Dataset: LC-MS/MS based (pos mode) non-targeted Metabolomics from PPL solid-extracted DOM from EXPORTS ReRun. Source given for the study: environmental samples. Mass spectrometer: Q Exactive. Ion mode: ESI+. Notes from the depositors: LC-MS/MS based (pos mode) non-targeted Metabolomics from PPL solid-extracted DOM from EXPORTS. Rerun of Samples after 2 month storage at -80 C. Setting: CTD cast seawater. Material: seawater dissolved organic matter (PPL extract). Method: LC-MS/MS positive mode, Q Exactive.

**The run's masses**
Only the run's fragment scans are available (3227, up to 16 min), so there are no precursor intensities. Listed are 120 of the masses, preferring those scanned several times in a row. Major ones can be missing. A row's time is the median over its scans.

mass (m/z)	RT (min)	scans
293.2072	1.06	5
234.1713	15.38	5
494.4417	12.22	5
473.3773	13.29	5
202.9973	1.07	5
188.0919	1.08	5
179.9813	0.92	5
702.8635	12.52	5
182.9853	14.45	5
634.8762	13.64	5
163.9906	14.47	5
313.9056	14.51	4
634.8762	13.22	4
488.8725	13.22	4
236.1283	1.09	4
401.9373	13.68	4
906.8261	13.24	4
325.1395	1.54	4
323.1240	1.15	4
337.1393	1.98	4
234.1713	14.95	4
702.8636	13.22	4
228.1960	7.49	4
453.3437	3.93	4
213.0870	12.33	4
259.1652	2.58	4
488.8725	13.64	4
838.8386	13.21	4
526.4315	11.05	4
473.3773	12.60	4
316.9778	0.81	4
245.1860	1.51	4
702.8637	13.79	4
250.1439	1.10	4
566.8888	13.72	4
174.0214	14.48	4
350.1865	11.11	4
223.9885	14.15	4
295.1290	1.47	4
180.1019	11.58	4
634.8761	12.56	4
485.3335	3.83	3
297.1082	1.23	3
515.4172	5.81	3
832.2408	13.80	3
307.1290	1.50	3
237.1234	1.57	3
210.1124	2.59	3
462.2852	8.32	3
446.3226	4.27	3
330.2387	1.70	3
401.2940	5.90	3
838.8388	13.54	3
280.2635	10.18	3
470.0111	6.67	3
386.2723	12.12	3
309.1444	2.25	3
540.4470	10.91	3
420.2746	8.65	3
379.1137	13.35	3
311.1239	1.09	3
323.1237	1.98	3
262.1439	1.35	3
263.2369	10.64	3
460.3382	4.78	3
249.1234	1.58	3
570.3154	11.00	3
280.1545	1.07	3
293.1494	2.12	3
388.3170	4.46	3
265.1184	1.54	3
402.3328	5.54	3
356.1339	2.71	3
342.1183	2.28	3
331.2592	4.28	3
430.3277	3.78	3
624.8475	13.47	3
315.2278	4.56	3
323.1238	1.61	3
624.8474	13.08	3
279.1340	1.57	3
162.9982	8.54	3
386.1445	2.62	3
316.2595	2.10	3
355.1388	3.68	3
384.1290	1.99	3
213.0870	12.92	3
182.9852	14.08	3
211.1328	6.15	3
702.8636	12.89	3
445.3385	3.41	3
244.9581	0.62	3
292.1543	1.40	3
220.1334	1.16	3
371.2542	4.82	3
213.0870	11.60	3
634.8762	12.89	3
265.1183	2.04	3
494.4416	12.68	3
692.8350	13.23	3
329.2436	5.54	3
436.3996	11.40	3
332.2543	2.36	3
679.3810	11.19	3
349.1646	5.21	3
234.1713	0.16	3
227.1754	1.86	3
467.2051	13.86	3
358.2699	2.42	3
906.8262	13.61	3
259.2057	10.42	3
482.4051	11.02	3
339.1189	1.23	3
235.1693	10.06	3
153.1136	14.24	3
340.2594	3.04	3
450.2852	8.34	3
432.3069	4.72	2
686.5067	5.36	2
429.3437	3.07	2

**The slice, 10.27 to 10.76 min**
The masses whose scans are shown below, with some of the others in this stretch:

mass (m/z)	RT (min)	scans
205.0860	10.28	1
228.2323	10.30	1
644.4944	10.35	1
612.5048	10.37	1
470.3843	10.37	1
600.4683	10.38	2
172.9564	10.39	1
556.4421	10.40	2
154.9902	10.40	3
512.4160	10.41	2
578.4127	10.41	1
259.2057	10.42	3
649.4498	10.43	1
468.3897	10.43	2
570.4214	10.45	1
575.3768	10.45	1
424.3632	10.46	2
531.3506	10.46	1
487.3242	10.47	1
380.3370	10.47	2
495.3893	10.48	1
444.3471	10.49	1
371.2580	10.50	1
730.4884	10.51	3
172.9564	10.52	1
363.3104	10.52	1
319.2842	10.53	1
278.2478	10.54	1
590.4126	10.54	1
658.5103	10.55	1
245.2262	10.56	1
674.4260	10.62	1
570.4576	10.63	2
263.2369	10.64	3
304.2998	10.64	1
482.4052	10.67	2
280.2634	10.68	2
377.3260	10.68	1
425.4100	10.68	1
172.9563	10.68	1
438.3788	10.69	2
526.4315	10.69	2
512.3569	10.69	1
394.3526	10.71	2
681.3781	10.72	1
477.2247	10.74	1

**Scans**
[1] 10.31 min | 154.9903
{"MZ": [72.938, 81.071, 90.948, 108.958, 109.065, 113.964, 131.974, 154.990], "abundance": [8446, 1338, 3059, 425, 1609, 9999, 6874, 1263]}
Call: Reads as inorganic or metal-containing ion.

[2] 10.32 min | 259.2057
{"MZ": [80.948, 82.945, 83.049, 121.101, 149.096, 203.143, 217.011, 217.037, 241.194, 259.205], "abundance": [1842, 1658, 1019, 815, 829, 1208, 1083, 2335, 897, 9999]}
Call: Ion formula C18H27O+; adduct and structure open. A better scan would help confirm this.

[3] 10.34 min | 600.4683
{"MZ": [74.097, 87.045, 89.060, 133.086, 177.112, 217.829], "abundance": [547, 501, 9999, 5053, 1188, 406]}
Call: [M+NH4]+ of C30H62O10; probably Polidocanol, CCCCCCCCCCCCOCCOCCOCCOCCOCCOCCOCCOCCOCCO or a near isomer. Likely class: Organooxygen compounds.
Peak formulas, by exact mass:
  m/z 87.045 C4H7O2+
  m/z 89.060 C4H9O2+
  m/z 133.086 C6H13O3+
  m/z 177.112 C8H17O4+

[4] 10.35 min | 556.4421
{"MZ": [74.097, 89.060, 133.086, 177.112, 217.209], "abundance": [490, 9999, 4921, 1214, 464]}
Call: [M+NH4]+ of C28H58O9; probably Octaethylene glycol monododecyl ether, CCCCCCCCCCCCOCCOCCOCCOCCOCCOCCOCCOCCO or a near isomer. Likely class: Organooxygen compounds.
Peak formulas, by exact mass:
  m/z 89.060 C4H9O2+
  m/z 133.086 C6H13O3+
  m/z 177.112 C8H17O4+

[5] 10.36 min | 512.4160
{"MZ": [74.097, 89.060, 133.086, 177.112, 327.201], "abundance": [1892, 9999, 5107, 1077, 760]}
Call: Tentatively Dodecylheptaglycol, CCCCCCCCCCCCOCCOCCOCCOCCOCCOCCOCCO or a related isomer (C26H54O8, [M+NH4]+). Likely class: Organooxygen compounds.
Peak formulas, by exact mass:
  m/z 89.060 C4H9O2+
  m/z 133.086 C6H13O3+
  m/z 177.112 C8H17O4+

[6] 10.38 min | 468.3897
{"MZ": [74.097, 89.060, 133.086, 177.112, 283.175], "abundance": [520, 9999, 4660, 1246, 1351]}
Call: Likely formula C24H50O7 ([M+NH4]+, ion C24H54NO7+). Likely class: Organooxygen compounds.
Possible structures for C24H50O7 [M+NH4]+ (probability):
  Hexaethylene glycol monododecyl ether, CCCCCCCCCCCCOCCOCCOCCOCCOCCOCCO: 0.38
  CCCCCCCCCCC(C)OCCOCCOCCOCCOCCOCCO (in silico): 0.05
  none of these: 0.57
Peak formulas, by exact mass:
  m/z 283.175 C12H27O7+

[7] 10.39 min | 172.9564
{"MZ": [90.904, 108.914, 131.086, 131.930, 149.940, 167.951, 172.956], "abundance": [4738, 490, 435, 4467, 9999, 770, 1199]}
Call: Reads as inorganic or metal-containing ion.

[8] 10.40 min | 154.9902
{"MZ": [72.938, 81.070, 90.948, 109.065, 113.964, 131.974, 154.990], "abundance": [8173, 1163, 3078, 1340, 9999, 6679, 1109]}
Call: Reads as inorganic or metal-containing ion.

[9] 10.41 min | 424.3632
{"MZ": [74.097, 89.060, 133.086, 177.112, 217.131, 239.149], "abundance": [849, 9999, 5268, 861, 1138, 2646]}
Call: [M+NH4]+ of C22H46O6; probably Laureth-5, CCCCCCCCCCCCOCCOCCOCCOCCOCCO or a near isomer. Likely class: Organooxygen compounds.
Possible structures for C22H46O6 [M+NH4]+ (probability):
  Laureth-5, CCCCCCCCCCCCOCCOCCOCCOCCOCCO: 0.48
  CCCCCCCCCCC(C)OCCOCCOCCOCCOCCO: 0.17
  CCCCCCCCCC(CC)OCCOCCOCCOCCOCCO: 0.09
  CCCCCCCC(CCCC)OCCOCCOCCOCCOCCO: 0.04
  none of these: 0.22

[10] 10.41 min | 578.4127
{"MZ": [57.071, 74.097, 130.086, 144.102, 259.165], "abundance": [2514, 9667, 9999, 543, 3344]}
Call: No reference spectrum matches. No confident formula. Fragments with one fitting formula: 144.102 C7H14NO2+, 130.086 C6H12NO2+, 74.097 C4H12N+.

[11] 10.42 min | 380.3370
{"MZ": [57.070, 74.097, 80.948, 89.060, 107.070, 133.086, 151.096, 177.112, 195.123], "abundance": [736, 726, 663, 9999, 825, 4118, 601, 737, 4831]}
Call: Tentatively 3,6,9,12-Tetraoxatetracosan-1-ol, CCCCCCCCCCCCOCCOCCOCCOCCO or a related isomer (C20H42O5, [M+NH4]+). Likely class: Organooxygen compounds.
Peak formulas, by exact mass:
  m/z 57.070 C4H9+
  m/z 107.070 C4H11O3+
  m/z 151.096 C6H15O4+
  m/z 195.123 C8H19O5+

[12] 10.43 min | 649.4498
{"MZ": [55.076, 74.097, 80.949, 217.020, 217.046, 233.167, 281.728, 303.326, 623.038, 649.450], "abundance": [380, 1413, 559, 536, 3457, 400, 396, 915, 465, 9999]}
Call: Ion formula C32H66NaO11+; adduct and structure open. Another ion of the same compound would help confirm this.

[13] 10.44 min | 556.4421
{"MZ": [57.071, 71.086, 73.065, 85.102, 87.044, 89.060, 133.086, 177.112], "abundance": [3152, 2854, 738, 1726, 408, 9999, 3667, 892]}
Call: [M+NH4]+ of C28H58O9; probably Octaethylene glycol monododecyl ether, CCCCCCCCCCCCOCCOCCOCCOCCOCCOCCOCCOCCO or a near isomer. Likely class: Organooxygen compounds.
Peak formulas, by exact mass:
  m/z 57.071 C4H9+
  m/z 71.086 C5H11+
  m/z 73.065 C4H9O+
  m/z 85.102 C6H13+
  m/z 87.044 C4H7O2+
  m/z 89.060 C4H9O2+
  m/z 133.086 C6H13O3+
  m/z 177.112 C8H17O4+

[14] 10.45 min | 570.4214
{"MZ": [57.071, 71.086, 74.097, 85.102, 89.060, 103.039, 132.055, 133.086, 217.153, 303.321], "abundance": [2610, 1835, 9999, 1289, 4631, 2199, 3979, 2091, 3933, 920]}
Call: Ion formula C28H60NO10+; adduct and structure open. Likely class: Carboxylic acids and derivatives. A better scan would help confirm this.
Peak formulas, by exact mass:
  m/z 57.071 C4H9+
  m/z 71.086 C5H11+
  m/z 85.102 C6H13+
  m/z 89.060 C4H9O2+
  m/z 103.039 C4H7O3+
  m/z 133.086 C6H13O3+

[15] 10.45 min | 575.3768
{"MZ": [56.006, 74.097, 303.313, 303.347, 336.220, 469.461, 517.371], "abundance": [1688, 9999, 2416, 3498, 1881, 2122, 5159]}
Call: Ion formula C28H56NaO10+; adduct and structure open. Another ion of the same compound would help confirm this.

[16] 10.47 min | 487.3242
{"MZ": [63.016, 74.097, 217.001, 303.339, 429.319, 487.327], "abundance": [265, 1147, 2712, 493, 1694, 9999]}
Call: Best ion formula, uncertain: C24H48NaO8+. A better scan would help confirm this.

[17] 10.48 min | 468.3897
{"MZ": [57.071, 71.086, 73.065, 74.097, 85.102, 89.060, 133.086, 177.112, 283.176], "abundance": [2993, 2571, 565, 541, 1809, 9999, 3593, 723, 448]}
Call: Tentatively Hexaethylene glycol monododecyl ether, CCCCCCCCCCCCOCCOCCOCCOCCOCCOCCO or a related isomer (C24H50O7, [M+NH4]+).
Peak formulas, by exact mass:
  m/z 57.071 C4H9+
  m/z 71.086 C5H11+
  m/z 73.065 C4H9O+
  m/z 85.102 C6H13+
  m/z 283.176 C12H27O7+

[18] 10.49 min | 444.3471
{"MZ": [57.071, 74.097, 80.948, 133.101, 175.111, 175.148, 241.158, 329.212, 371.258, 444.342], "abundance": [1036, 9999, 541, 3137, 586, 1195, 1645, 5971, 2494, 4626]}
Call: Likely formula C28H45NO3 ([M+H]+, ion C28H46NO3+).
Possible structures for C28H45NO3 [M+H]+ (probability):
  CC(C)CNC(=O)CCC(C)C1CCC2C3C(=O)CC4CC(=O)CCC4(C)C3CCC12C (in silico): 0.15
  CC1CC2NC(=O)C=CC2(C)C2CCC3(C)C(C(C)CCC(=O)OC(C)(C)C)CCC3C12: 0.03
  none of these: 0.82
Peak formulas, by exact mass:
  m/z 57.071 C4H9+
  m/z 74.097 C4H12N+
  m/z 133.101 C10H13+
  m/z 175.148 C13H19+
  m/z 329.212 C21H29O3+
  m/z 371.258 C24H35O3+ (loss of C4H11N)

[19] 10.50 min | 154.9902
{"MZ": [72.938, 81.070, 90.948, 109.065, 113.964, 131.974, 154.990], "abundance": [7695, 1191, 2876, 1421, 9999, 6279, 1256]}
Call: Reads as inorganic or metal-containing ion.

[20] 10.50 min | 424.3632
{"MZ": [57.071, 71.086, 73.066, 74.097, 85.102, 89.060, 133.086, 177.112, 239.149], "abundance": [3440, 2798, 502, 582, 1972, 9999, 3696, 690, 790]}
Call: Tentatively Laureth-5, CCCCCCCCCCCCOCCOCCOCCOCCOCCO or a related isomer (C22H46O6, [M+NH4]+). Likely class: Organooxygen compounds.
Peak formulas, by exact mass:
  m/z 57.071 C4H9+
  m/z 71.086 C5H11+
  m/z 73.066 C4H9O+
  m/z 85.102 C6H13+
  m/z 239.149 C10H23O6+

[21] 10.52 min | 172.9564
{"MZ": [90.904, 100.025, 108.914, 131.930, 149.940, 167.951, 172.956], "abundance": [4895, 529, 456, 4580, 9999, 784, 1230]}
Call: Reads as inorganic or metal-containing ion.

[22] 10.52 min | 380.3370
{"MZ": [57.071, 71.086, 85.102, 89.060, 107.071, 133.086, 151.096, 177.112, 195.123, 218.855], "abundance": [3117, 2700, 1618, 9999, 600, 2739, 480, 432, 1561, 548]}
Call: [M+NH4]+ of C20H42O5; probably 3,6,9,12-Tetraoxatetracosan-1-ol, CCCCCCCCCCCCOCCOCCOCCOCCO or a near isomer.
Peak formulas, by exact mass:
  m/z 57.071 C4H9+
  m/z 71.086 C5H11+
  m/z 85.102 C6H13+
  m/z 107.071 C4H11O3+
  m/z 151.096 C6H15O4+
  m/z 195.123 C8H19O5+

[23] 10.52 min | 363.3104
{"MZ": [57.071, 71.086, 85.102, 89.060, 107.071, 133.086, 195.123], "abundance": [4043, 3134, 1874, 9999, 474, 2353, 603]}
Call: Comes out with scan 22, and together they fit one molecule, C20H42O5, as [M+NH4]+ there and [M+H]+ here. Level 2: 3,6,9,12-Tetraoxatetracosan-1-ol | C20H42O5 | [M+H]+ | CCCCCCCCCCCCOCCOCCOCCOCCO Chain isomers are possible.
Peak formulas, by exact mass:
  m/z 57.071 C4H9+
  m/z 71.086 C5H11+
  m/z 85.102 C6H13+
  m/z 107.071 C4H11O3+
  m/z 195.123 C8H19O5+

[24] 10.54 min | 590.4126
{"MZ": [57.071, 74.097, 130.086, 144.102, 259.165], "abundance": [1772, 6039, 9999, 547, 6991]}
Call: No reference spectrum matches. No confident formula. Fragments with one fitting formula: 144.102 C7H14NO2+, 130.086 C6H12NO2+, 74.097 C4H12N+.

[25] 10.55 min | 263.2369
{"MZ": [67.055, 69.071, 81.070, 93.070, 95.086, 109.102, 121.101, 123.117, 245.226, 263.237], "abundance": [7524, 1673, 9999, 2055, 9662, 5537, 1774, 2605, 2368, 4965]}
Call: Ion formula C18H31O+; adduct and structure open. Likely class: Fatty Acyls.
Peak formulas, by exact mass:
  m/z 67.055 C5H7+
  m/z 69.071 C5H9+
  m/z 81.070 C6H9+
  m/z 93.070 C7H9+
  m/z 95.086 C7H11+
  m/z 109.102 C8H13+
  m/z 121.101 C9H13+
  m/z 123.117 C9H15+
  m/z 245.226 C18H29+ (loss of H2O)
  m/z 263.237 C18H31O+ (precursor)

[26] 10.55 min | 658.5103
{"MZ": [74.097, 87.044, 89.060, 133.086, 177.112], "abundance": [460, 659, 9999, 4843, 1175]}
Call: Likely formula C33H68O11 ([M+NH4]+, ion C33H72NO11+). Likely class: Organooxygen compounds.
Possible structures for C33H68O11 [M+NH4]+ (probability):
  C13-Alcohol-10-ethoxylate, CCCCCCCCCCCCCOCCOCCOCCOCCOCCOCCOCCOCCOCCOCCO: 0.23
  CCCCCCCCCCCC(C)OCCOCCOCCOCCOCCOCCOCCOCCOCCOCCO: 0.20
  CC(C)CCCCCCCCCCOCCOCCOCCOCCOCCOCCOCCOCCOCCOCCO: 0.05
  none of these: 0.52
Peak formulas, by exact mass:
  m/z 87.044 C4H7O2+
  m/z 89.060 C4H9O2+
  m/z 133.086 C6H13O3+
  m/z 177.112 C8H17O4+

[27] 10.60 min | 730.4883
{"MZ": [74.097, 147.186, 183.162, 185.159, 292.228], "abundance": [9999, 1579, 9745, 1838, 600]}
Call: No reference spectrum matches. Candidate ion formulas, none certain: C42H68NO9+, score 0.52. If right, neutral C42H67NO9, [M+H]+. Assuming C42H68NO9+: fragments: 292.228 C18H30NO2+, 74.097 C4H12N+.

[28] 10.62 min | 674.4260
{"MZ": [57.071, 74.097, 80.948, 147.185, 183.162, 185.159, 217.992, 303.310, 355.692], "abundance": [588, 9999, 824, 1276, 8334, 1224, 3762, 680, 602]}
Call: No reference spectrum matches. Candidate ion formulas, none certain: C36H61NNaO9+, score 0.09. Fragments with one fitting formula: 74.097 C4H12N+.

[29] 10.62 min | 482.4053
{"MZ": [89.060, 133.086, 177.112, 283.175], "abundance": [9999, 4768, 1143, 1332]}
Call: Likely formula C25H52O7 ([M+NH4]+, ion C25H56NO7+). Likely class: Organooxygen compounds.
Possible structures for C25H52O7 [M+NH4]+ (probability):
  CCCCCCCCCCCCCOCCOCCOCCOCCOCCOCCO: 0.27
  CCCCCCCCCCCC(C)OCCOCCOCCOCCOCCOCCO (in silico): 0.08
  none of these: 0.65

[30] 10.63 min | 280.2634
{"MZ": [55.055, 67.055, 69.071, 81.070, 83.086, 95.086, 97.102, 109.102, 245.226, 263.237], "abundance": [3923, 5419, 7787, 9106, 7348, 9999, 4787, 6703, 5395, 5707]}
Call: Tentatively the lipid FA 18:2 amide (C18H33NO, [M+H]+).
Peak formulas, by exact mass:
  m/z 55.055 C4H7+
  m/z 67.055 C5H7+
  m/z 69.071 C5H9+
  m/z 81.070 C6H9+
  m/z 83.086 C6H11+
  m/z 95.086 C7H11+
  m/z 97.102 C7H13+
  m/z 109.102 C8H13+
  m/z 245.226 C18H29+ (loss of H2O + NH3)
  m/z 263.237 C18H31O+ (loss of NH3)

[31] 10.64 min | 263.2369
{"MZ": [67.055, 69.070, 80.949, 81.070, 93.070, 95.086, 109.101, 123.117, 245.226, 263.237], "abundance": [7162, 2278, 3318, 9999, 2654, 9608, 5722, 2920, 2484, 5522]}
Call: Appears at about the same time as scan 30, and the two masses fit one molecule, C18H33NO, as [M+H]+ there and [M+H-NH3]+ here. The ion is then C18H31O+.
Peak formulas, by exact mass:
  m/z 67.055 C5H7+
  m/z 69.070 C5H9+
  m/z 81.070 C6H9+
  m/z 93.070 C7H9+
  m/z 95.086 C7H11+
  m/z 109.101 C8H13+
  m/z 123.117 C9H15+
  m/z 263.237 C18H31O+ (precursor)

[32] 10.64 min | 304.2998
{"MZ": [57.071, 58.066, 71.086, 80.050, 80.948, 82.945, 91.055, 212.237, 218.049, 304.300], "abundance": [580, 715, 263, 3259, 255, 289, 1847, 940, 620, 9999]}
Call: Tentatively Benzododecinium, CCCCCCCCCCCC[N+](C)(C)Cc1ccccc1 or a related isomer (C21H38N, [M]+).
Peak formulas, by exact mass:
  m/z 57.071 C4H9+
  m/z 58.066 C3H8N+
  m/z 71.086 C5H11+
  m/z 80.050 C5H6N+
  m/z 91.055 C7H7+
  m/z 212.237 C14H30N+ (loss of C7H8)
  m/z 304.300 C21H38N+ (precursor)

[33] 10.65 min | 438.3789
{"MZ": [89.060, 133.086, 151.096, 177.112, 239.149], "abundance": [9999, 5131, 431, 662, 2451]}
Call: Likely formula C23H48O6 ([M+NH4]+, ion C23H52NO6+). Likely class: Organooxygen compounds.
Possible structures for C23H48O6 [M+NH4]+ (probability):
  2-[2-[2-[2-(2-tridecoxyethoxy)ethoxy]ethoxy]ethoxy]ethanol, CCCCCCCCCCCCCOCCOCCOCCOCCOCCO: 0.20
  CCCCCCCCCCCC(C)OCCOCCOCCOCCOCCO (in silico): 0.11
  none of these: 0.69
Peak formulas, by exact mass:
  m/z 151.096 C6H15O4+
  m/z 239.149 C10H23O6+

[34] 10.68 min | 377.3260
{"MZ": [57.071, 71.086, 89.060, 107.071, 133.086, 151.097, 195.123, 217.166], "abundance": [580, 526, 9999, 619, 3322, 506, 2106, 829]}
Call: Tentatively 2-[2-[2-(2-tridecoxyethoxy)ethoxy]ethoxy]ethanol, CCCCCCCCCCCCCOCCOCCOCCOCCO or a related isomer (C21H44O5, [M+H]+). Likely class: Organooxygen compounds.
Peak formulas, by exact mass:
  m/z 57.071 C4H9+
  m/z 71.086 C5H11+
  m/z 107.071 C4H11O3+
  m/z 151.097 C6H15O4+
  m/z 195.123 C8H19O5+

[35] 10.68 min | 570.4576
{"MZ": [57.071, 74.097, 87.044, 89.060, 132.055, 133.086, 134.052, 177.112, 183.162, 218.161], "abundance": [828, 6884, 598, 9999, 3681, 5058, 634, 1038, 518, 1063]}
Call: Best ion formula, uncertain: C29H64NO9+. Likely class: Organooxygen compounds.
Peak formulas, by exact mass:
  m/z 57.071 C4H9+
  m/z 87.044 C4H7O2+
  m/z 89.060 C4H9O2+
  m/z 133.086 C6H13O3+
  m/z 177.112 C8H17O4+

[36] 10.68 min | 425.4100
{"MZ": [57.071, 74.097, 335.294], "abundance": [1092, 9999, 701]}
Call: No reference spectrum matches. Candidate ion formulas, none certain: C26H53N2O2+, score 0.89. If right, neutral C26H52N2O2, [M+H]+. Assuming C26H53N2O2+: peaks explained: 74.097 C4H12N+, 57.071 C4H9+.

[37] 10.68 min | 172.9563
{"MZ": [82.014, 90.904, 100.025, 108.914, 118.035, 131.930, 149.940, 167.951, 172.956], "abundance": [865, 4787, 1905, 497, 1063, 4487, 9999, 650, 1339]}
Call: Reads as inorganic or metal-containing ion.

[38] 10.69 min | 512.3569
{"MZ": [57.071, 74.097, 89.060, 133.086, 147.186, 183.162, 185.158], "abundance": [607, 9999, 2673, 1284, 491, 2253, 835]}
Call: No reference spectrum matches. No confident formula. Fragments with one fitting formula: 133.086 C6H13O3+, 89.060 C4H9O2+, 74.097 C4H12N+.

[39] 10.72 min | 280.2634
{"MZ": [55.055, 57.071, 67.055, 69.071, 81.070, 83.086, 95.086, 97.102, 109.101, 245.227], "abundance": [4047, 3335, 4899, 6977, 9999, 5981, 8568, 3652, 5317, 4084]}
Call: Tentatively the lipid FA 18:2 amide (C18H33NO, [M+H]+).
Peak formulas, by exact mass:
  m/z 55.055 C4H7+
  m/z 57.071 C4H9+
  m/z 67.055 C5H7+
  m/z 69.071 C5H9+
  m/z 81.070 C6H9+
  m/z 83.086 C6H11+
  m/z 95.086 C7H11+
  m/z 97.102 C7H13+
  m/z 109.101 C8H13+
  m/z 245.227 C18H29+ (loss of H2O + NH3)

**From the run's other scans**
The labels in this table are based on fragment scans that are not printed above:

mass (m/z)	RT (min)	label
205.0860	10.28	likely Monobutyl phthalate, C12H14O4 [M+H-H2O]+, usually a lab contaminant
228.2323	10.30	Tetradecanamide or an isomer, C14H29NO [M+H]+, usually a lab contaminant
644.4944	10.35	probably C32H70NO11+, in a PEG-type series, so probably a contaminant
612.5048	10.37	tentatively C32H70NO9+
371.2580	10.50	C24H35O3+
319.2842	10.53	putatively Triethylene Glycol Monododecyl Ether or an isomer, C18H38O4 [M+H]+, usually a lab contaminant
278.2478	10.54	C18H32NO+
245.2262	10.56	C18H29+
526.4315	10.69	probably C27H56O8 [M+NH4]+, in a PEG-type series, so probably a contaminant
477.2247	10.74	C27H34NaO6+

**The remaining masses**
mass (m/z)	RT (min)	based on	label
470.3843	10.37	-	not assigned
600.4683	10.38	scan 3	likely Polidocanol or an isomer, C30H62O10 [M+NH4]+, usually a lab contaminant
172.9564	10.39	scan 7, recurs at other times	probably an inorganic or metal-containing ion (perhaps background, or a peak's tail)
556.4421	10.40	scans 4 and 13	likely Octaethylene glycol monododecyl ether or an isomer, C28H58O9 [M+NH4]+, usually a lab contaminant
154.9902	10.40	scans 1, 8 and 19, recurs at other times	probably an inorganic or metal-containing ion (perhaps background, or a peak's tail)
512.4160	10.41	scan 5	tentatively Dodecylheptaglycol or an isomer, C26H54O8 [M+NH4]+, usually a lab contaminant
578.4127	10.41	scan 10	not assigned
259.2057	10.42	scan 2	probably C18H27O+
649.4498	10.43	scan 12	probably C32H66NaO11+
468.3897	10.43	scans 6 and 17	tentatively Hexaethylene glycol monododecyl ether or an isomer, C24H50O7 [M+NH4]+, usually a lab contaminant
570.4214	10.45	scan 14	probably C28H60NO10+
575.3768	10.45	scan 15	probably C28H56NaO10+
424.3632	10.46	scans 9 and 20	likely Laureth-5 or an isomer, C22H46O6 [M+NH4]+, usually a lab contaminant
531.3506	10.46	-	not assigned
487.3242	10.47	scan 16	tentatively C24H48NaO8+
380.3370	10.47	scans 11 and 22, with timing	probably [M+NH4]+ of the molecule that gives 363.3104 (putatively 3,6,9,12-Tetraoxatetracosan-1-ol or an isomer), usually a lab contaminant
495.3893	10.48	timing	probably [M+H]+ of the molecule that gives 512.4160 (tentatively Dodecylheptaglycol or an isomer), usually a lab contaminant
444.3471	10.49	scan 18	probably C28H45NO3 [M+H]+
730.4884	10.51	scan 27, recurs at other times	not assigned (perhaps background, or a peak's tail)
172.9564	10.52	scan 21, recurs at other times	probably an inorganic or metal-containing ion (perhaps background, or a peak's tail)
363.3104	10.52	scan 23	putatively 3,6,9,12-Tetraoxatetracosan-1-ol or an isomer, C20H42O5 [M+H]+, usually a lab contaminant
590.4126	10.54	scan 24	not assigned
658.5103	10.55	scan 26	probably C33H68O11 [M+NH4]+
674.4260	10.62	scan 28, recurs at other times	not assigned (perhaps background, or a peak's tail)
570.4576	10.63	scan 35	tentatively C29H64NO9+, in a PEG-type series, so probably a contaminant
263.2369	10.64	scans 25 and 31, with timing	probably [M+H-NH3]+ of the molecule that gives 280.2634 (tentatively FA 18:2 amide)
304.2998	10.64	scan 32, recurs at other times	tentatively Benzododecinium or an isomer, C21H38N [M]+, usually a lab contaminant (perhaps background, or a peak's tail)
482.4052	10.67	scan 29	probably C25H52O7 [M+NH4]+, in a PEG-type series, so probably a contaminant
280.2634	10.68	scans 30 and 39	tentatively FA 18:2 amide, C18H33NO [M+H]+
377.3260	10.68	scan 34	tentatively 2-[2-[2-(2-tridecoxyethoxy)ethoxy]ethoxy]ethanol or an isomer, C21H44O5 [M+H]+, usually a lab contaminant
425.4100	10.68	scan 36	not assigned
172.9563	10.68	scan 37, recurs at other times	probably an inorganic or metal-containing ion (perhaps background, or a peak's tail)
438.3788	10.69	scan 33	probably C23H48O6 [M+NH4]+, in a PEG-type series, so probably a contaminant
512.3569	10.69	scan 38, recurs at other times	not assigned (perhaps background, or a peak's tail)
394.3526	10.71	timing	probably [M+NH4]+ of the molecule that gives 377.3260 (C21H44O5), usually a lab contaminant
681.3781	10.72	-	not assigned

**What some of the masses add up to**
- At 10.41 min, 2 masses probably come from one molecule, tentatively Dodecylheptaglycol or an isomer (C26H54O8), usually a lab contaminant: 512.4160 [M+NH4]+ and 495.3893 [M+H]+.
- At 10.52 min, 2 masses probably come from one molecule, putatively 3,6,9,12-Tetraoxatetracosan-1-ol or an isomer (C20H42O5), usually a lab contaminant: 363.3104 [M+H]+ and 380.3370 [M+NH4]+.
- At 10.68 min, 2 masses probably come from one molecule, tentatively FA 18:2 amide (C18H33NO): 280.2634 [M+H]+ and 263.2369 [M+H-NH3]+.
- At 10.68 min, 2 masses probably come from one molecule, tentatively 2-[2-[2-(2-tridecoxyethoxy)ethoxy]ethoxy]ethanol or an isomer (C21H44O5), usually a lab contaminant: 377.3260 [M+H]+ and 394.3526 [M+NH4]+.